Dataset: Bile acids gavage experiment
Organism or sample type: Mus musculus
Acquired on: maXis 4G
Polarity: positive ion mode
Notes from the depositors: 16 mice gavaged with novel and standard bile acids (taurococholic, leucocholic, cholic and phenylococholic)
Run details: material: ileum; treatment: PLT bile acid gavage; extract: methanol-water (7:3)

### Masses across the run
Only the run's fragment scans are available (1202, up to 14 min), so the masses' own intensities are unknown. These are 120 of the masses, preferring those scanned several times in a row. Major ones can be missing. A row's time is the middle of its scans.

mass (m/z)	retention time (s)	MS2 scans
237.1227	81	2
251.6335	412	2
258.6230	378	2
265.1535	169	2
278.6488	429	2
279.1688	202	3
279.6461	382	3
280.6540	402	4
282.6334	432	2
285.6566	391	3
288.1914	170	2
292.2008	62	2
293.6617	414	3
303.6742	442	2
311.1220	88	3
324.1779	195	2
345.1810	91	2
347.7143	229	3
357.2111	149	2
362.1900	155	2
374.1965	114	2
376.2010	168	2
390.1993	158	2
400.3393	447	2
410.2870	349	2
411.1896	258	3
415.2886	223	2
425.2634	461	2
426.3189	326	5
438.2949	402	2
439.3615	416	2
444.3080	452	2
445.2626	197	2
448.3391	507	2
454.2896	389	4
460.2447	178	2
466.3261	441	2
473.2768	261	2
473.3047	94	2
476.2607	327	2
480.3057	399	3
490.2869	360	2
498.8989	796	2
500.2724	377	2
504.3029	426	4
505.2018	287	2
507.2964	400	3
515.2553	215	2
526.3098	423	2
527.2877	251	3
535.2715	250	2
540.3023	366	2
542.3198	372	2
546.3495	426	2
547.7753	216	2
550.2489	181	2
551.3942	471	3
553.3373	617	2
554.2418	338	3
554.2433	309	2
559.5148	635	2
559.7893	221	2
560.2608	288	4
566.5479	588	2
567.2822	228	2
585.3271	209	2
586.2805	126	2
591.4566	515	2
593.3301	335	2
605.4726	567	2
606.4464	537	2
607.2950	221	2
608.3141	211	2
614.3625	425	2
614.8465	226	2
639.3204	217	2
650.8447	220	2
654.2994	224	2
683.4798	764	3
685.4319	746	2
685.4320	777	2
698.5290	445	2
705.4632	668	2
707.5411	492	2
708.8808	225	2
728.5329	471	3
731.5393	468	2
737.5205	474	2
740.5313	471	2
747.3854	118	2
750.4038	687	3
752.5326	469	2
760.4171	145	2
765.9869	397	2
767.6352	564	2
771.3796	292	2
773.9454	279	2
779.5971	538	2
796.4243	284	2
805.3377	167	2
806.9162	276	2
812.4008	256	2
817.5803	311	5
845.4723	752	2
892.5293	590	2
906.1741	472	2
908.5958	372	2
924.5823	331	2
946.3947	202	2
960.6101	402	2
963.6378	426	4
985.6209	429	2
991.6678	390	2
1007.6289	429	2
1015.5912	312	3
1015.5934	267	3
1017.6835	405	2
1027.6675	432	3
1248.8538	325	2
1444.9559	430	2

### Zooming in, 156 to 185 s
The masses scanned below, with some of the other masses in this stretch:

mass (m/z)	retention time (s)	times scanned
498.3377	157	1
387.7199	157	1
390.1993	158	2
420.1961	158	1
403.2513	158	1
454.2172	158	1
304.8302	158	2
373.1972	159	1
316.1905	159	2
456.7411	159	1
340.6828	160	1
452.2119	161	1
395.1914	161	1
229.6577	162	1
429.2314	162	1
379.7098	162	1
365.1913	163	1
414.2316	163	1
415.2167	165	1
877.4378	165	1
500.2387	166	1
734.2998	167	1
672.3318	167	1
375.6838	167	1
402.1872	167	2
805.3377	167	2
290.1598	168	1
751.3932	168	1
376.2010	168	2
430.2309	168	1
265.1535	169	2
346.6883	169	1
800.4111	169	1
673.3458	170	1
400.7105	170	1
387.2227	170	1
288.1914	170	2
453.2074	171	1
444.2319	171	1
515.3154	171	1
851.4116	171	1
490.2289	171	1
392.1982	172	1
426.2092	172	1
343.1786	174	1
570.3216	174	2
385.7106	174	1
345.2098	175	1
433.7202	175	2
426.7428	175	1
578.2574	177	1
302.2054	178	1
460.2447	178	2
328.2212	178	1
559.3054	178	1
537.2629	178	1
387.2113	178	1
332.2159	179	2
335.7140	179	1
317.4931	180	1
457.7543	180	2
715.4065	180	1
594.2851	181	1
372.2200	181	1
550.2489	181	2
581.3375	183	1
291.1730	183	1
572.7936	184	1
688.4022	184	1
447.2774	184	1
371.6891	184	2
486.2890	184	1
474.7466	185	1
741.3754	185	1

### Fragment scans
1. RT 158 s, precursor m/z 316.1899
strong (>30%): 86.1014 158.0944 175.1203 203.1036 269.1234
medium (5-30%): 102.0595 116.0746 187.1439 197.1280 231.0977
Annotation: Formula: undetermined. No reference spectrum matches.

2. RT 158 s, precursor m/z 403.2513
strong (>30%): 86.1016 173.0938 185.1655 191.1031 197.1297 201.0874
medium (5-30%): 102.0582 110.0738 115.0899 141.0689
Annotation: Likely formula C18H34N4O6 ([M+H]+, ion C18H35N4O6+). Class: Polypeptides. This scan alone may not settle the call.
Annotated peaks: 201.0874 = C8H13N2O4+; 197.1297 = C10H17N2O2+; 191.1031 = C7H15N2O4+; 185.1655 = C10H21N2O+; 173.0938 = C7H13N2O3+

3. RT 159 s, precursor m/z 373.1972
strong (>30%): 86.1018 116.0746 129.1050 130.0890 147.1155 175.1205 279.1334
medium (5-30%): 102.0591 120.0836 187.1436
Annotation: Best ion formula, uncertain: C22H29O5+. This scan alone may not settle the call. Much of the strong signal is not assigned to this ion.

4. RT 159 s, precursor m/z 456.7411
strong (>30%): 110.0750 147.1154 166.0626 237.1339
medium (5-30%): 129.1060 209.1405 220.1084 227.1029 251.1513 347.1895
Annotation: Formula: undetermined. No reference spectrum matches.

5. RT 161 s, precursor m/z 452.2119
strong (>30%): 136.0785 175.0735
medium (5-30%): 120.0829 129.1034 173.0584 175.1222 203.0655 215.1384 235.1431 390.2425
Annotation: Fragments with one fitting formula: 129.1034 C6H13N2O+. Formula: undetermined. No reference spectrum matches.

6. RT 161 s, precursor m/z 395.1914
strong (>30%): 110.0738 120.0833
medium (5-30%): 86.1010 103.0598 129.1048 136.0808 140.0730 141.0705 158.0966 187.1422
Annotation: Fragments with one fitting formula: 158.0966 C11H12N+, 141.0705 C11H9+. Formula: undetermined. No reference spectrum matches.

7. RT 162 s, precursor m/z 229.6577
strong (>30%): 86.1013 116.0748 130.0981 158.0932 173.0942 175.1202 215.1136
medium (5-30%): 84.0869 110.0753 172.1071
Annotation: Formula: undetermined. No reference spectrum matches.

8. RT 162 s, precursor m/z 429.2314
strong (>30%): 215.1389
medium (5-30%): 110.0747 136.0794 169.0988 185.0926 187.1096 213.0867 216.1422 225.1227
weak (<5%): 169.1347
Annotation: Likely formula C19H32N4O7 ([M+H]+, ion C19H33N4O7+).
Annotated peaks: 215.1389 = C10H19N2O3+; 213.0867 = C9H13N2O4+; 187.1096 = C8H15N2O3+; 185.0926 = C8H13N2O3+; 169.1347 = C9H17N2O+; 169.0988 = C8H13N2O2+
Possible structures for C19H32N4O7 [M+H]+ (probability): CC(C)C(N)C(=O)NC(CC(=O)O)C(=O)N1CCCC1C(=O)NC(C(=O)O)C(C)C (in silico), p=14%; CC(C)C(NC(=O)C1CCCN1C(=O)C(NC(=O)C(N)CC(=O)O)C(C)C)C(=O)O (in silico), p=3%; none of these, p=83%

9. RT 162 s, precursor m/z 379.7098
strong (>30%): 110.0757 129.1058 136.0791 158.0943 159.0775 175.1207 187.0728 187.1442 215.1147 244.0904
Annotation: Formula: undetermined. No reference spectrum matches.

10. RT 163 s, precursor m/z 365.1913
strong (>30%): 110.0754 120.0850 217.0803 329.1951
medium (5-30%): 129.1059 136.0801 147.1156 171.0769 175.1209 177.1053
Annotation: Fragments with one fitting formula: 171.0769 C7H11N2O3+. Formula: undetermined. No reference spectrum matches.

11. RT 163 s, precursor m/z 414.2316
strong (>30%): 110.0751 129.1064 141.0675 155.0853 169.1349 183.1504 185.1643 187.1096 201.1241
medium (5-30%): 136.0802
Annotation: Fragments with one fitting formula: 169.1349 C9H17N2O+. Formula: undetermined. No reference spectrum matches.

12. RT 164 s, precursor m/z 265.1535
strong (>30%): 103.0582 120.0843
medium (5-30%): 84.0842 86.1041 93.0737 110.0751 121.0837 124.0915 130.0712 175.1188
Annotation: Likely formula C14H20N2O3 ([M+H]+, ion C14H21N2O3+). Much of the strong signal is not assigned to this ion.

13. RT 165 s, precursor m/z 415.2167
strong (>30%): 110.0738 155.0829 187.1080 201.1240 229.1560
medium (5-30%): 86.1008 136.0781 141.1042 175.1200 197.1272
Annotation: Formula: undetermined. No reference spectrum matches.

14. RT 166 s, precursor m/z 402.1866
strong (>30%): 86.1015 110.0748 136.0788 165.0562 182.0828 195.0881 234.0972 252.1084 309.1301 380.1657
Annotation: Formula: undetermined. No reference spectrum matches.

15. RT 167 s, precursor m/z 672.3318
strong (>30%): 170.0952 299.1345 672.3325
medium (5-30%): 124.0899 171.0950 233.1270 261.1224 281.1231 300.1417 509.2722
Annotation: Candidate ion formulas, none certain: C29H55NO14P+ 0.16. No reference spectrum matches.

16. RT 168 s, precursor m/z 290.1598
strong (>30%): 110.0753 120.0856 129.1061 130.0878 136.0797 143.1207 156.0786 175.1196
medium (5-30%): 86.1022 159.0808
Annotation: Formula: undetermined. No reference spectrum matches.

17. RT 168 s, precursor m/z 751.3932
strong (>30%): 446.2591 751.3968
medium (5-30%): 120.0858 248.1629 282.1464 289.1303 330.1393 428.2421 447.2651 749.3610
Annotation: Formula: undetermined. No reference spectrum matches.

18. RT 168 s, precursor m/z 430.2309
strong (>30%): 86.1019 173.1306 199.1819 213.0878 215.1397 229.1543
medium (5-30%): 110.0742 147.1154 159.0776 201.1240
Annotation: Formula: undetermined. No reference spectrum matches.

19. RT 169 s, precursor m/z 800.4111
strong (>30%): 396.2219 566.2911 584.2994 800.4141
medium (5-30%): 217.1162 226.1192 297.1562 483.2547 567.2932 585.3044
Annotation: Best ion formula, uncertain: C34H58N9O13+.
Annotated peaks: 800.4141 = C34H58N9O13+ (precursor); 226.1192 = C10H16N3O3+

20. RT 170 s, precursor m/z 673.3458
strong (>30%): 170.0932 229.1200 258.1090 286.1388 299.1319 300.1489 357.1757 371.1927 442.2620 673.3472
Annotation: Likely formula C28H48N8O11 ([M+H]+, ion C28H49N8O11+). This scan alone may not settle the call.
Annotated peaks: 673.3472 = C28H49N8O11+ (precursor); 300.1489 = C17H20N2O3+•; 258.1090 = C10H16N3O5+; 170.0932 = C7H12N3O2+

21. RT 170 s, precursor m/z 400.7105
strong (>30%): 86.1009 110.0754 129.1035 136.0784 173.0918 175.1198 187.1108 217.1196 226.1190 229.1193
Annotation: Fragments with one fitting formula: 129.1035 C6H13N2O+. Formula: undetermined. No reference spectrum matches.

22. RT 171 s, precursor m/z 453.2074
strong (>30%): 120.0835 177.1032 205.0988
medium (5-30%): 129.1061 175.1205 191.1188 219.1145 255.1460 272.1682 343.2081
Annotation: Formula: undetermined. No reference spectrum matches.

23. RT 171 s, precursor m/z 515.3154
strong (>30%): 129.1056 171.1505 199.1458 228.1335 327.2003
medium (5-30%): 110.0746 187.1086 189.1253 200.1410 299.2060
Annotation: Likely formula C23H42N6O7 ([M+H]+, ion C23H43N6O7+).
Annotated peaks: 327.2003 = C10H27N6O6+; 299.2060 = C9H27N6O5+; 228.1335 = C8H16N6O2+•; 200.1410 = C9H18N3O2+; 199.1458 = C10H19N2O2+; 189.1253 = C8H17N2O3+; 187.1086 = C8H15N2O3+; 171.1505 = C9H19N2O+
Possible structures for C23H42N6O7 [M+H]+ (probability): CC(NC(=O)C(NC(=O)CNC(=O)C(C)NC(=O)C(NC(=O)C(N)C(C)C)C(C)C)C(C)C)C(=O)O (in silico), p=17%; none of these, p=83%

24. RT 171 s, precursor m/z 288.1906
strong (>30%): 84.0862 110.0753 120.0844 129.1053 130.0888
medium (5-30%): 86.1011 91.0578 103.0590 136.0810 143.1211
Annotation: Formula: undetermined. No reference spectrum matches.

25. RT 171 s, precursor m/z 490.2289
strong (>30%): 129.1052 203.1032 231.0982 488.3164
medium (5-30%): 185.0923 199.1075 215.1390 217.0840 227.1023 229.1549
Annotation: Formula: undetermined. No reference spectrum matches.

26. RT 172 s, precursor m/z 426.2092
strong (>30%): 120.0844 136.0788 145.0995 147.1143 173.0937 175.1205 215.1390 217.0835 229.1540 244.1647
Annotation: Formula: undetermined. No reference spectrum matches.

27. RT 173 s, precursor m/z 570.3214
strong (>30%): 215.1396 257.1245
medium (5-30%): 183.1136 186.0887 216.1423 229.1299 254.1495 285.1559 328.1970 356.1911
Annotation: Likely formula C25H43N7O8 ([M+H]+, ion C25H44N7O8+).
Annotated peaks: 356.1911 = C10H26N7O7+; 229.1299 = C9H17N4O3+; 215.1396 = C10H19N2O3+; 186.0887 = C7H12N3O3+; 183.1136 = C9H15N2O2+
Possible structures for C25H43N7O8 [M+H]+ (probability): CC(N)C(=O)NCC(=O)NCC(=O)NC(C)C(=O)NC(C(=O)N1CCCC1C(=O)NC(C(=O)O)C(C)C)C(C)C (in silico), p=7%; CC(NC(=O)CN)C(=O)NCC(=O)NC(C)C(=O)NC(C(=O)N1CCCC1C(=O)NC(C(=O)O)C(C)C)C(C)C (in silico), p=3%; none of these, p=90%

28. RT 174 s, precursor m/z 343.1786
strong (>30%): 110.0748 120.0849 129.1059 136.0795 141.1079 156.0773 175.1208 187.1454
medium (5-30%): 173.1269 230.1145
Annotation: Fragments with one fitting formula: 156.0773 C6H10N3O2+. Formula: undetermined. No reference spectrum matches.

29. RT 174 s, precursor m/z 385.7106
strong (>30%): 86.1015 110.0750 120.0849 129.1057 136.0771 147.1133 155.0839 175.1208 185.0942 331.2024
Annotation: Fragments with one fitting formula: 147.1133 C6H15N2O2+, 136.0771 C8H10NO+. Often a marker: 136.0771 (tyrosine immonium); isomers are possible. Formula: undetermined. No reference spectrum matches.

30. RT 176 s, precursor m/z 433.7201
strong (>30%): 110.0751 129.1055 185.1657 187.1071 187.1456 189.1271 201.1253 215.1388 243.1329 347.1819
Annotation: Formula: undetermined. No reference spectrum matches.

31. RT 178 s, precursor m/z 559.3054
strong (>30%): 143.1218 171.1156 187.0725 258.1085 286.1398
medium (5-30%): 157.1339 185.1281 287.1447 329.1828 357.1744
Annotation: Likely formula C24H42N6O9 ([M+H]+, ion C24H43N6O9+). Class: Carboxylic acids and derivatives.
Annotated peaks: 357.1744 = C10H25N6O8+; 157.1339 = C8H17N2O+

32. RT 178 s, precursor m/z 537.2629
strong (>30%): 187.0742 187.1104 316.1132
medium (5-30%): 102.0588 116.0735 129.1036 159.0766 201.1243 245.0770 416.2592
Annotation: Fragments with one fitting formula: 159.0766 C6H11N2O3+, 129.1036 C6H13N2O+. Formula: undetermined. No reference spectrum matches.

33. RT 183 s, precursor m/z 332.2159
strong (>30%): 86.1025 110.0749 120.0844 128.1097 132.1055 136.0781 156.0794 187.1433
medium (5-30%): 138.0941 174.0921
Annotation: Best ion formula, uncertain: C15H30N3O5+. This scan alone may not settle the call. Much of the strong signal is not assigned to this ion.

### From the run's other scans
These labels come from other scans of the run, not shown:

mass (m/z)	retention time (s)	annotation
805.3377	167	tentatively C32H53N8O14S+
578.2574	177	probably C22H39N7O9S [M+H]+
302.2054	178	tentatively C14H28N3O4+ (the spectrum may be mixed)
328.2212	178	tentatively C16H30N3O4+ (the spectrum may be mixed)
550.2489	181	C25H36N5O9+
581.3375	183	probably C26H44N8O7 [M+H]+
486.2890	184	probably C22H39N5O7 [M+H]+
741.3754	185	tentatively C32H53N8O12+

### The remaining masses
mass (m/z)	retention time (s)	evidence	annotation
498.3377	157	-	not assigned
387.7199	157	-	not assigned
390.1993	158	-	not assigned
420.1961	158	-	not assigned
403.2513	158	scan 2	probably C18H34N4O6 [M+H]+
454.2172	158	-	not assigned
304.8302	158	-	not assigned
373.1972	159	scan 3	tentatively C22H29O5+ (the spectrum may be mixed)
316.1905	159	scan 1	not assigned
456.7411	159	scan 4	not assigned
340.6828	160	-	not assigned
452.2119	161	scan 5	not assigned
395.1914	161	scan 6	not assigned
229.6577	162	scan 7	not assigned
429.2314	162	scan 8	probably C19H32N4O7 [M+H]+
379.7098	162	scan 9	not assigned
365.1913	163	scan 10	not assigned
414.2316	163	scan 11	not assigned
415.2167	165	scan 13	not assigned
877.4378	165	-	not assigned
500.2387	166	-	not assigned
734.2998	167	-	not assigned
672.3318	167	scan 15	not assigned
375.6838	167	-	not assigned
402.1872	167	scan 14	not assigned
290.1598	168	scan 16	not assigned
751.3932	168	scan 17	not assigned
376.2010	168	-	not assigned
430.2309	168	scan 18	not assigned
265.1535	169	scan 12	probably C14H20N2O3 [M+H]+ (the spectrum may be mixed)
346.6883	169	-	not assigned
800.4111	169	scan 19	tentatively C34H58N9O13+
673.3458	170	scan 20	probably C28H48N8O11 [M+H]+
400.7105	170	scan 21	not assigned
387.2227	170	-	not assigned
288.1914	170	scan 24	not assigned
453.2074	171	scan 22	not assigned
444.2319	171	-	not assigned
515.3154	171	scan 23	probably C23H42N6O7 [M+H]+
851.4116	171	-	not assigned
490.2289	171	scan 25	not assigned
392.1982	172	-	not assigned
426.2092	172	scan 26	not assigned
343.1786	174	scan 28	not assigned
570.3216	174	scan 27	probably C25H43N7O8 [M+H]+
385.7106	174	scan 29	not assigned
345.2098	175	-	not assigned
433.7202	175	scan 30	not assigned
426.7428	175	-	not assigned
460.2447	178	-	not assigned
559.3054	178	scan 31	probably C24H42N6O9 [M+H]+
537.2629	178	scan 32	not assigned
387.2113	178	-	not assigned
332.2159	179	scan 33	tentatively C15H30N3O5+ (the spectrum may be mixed)
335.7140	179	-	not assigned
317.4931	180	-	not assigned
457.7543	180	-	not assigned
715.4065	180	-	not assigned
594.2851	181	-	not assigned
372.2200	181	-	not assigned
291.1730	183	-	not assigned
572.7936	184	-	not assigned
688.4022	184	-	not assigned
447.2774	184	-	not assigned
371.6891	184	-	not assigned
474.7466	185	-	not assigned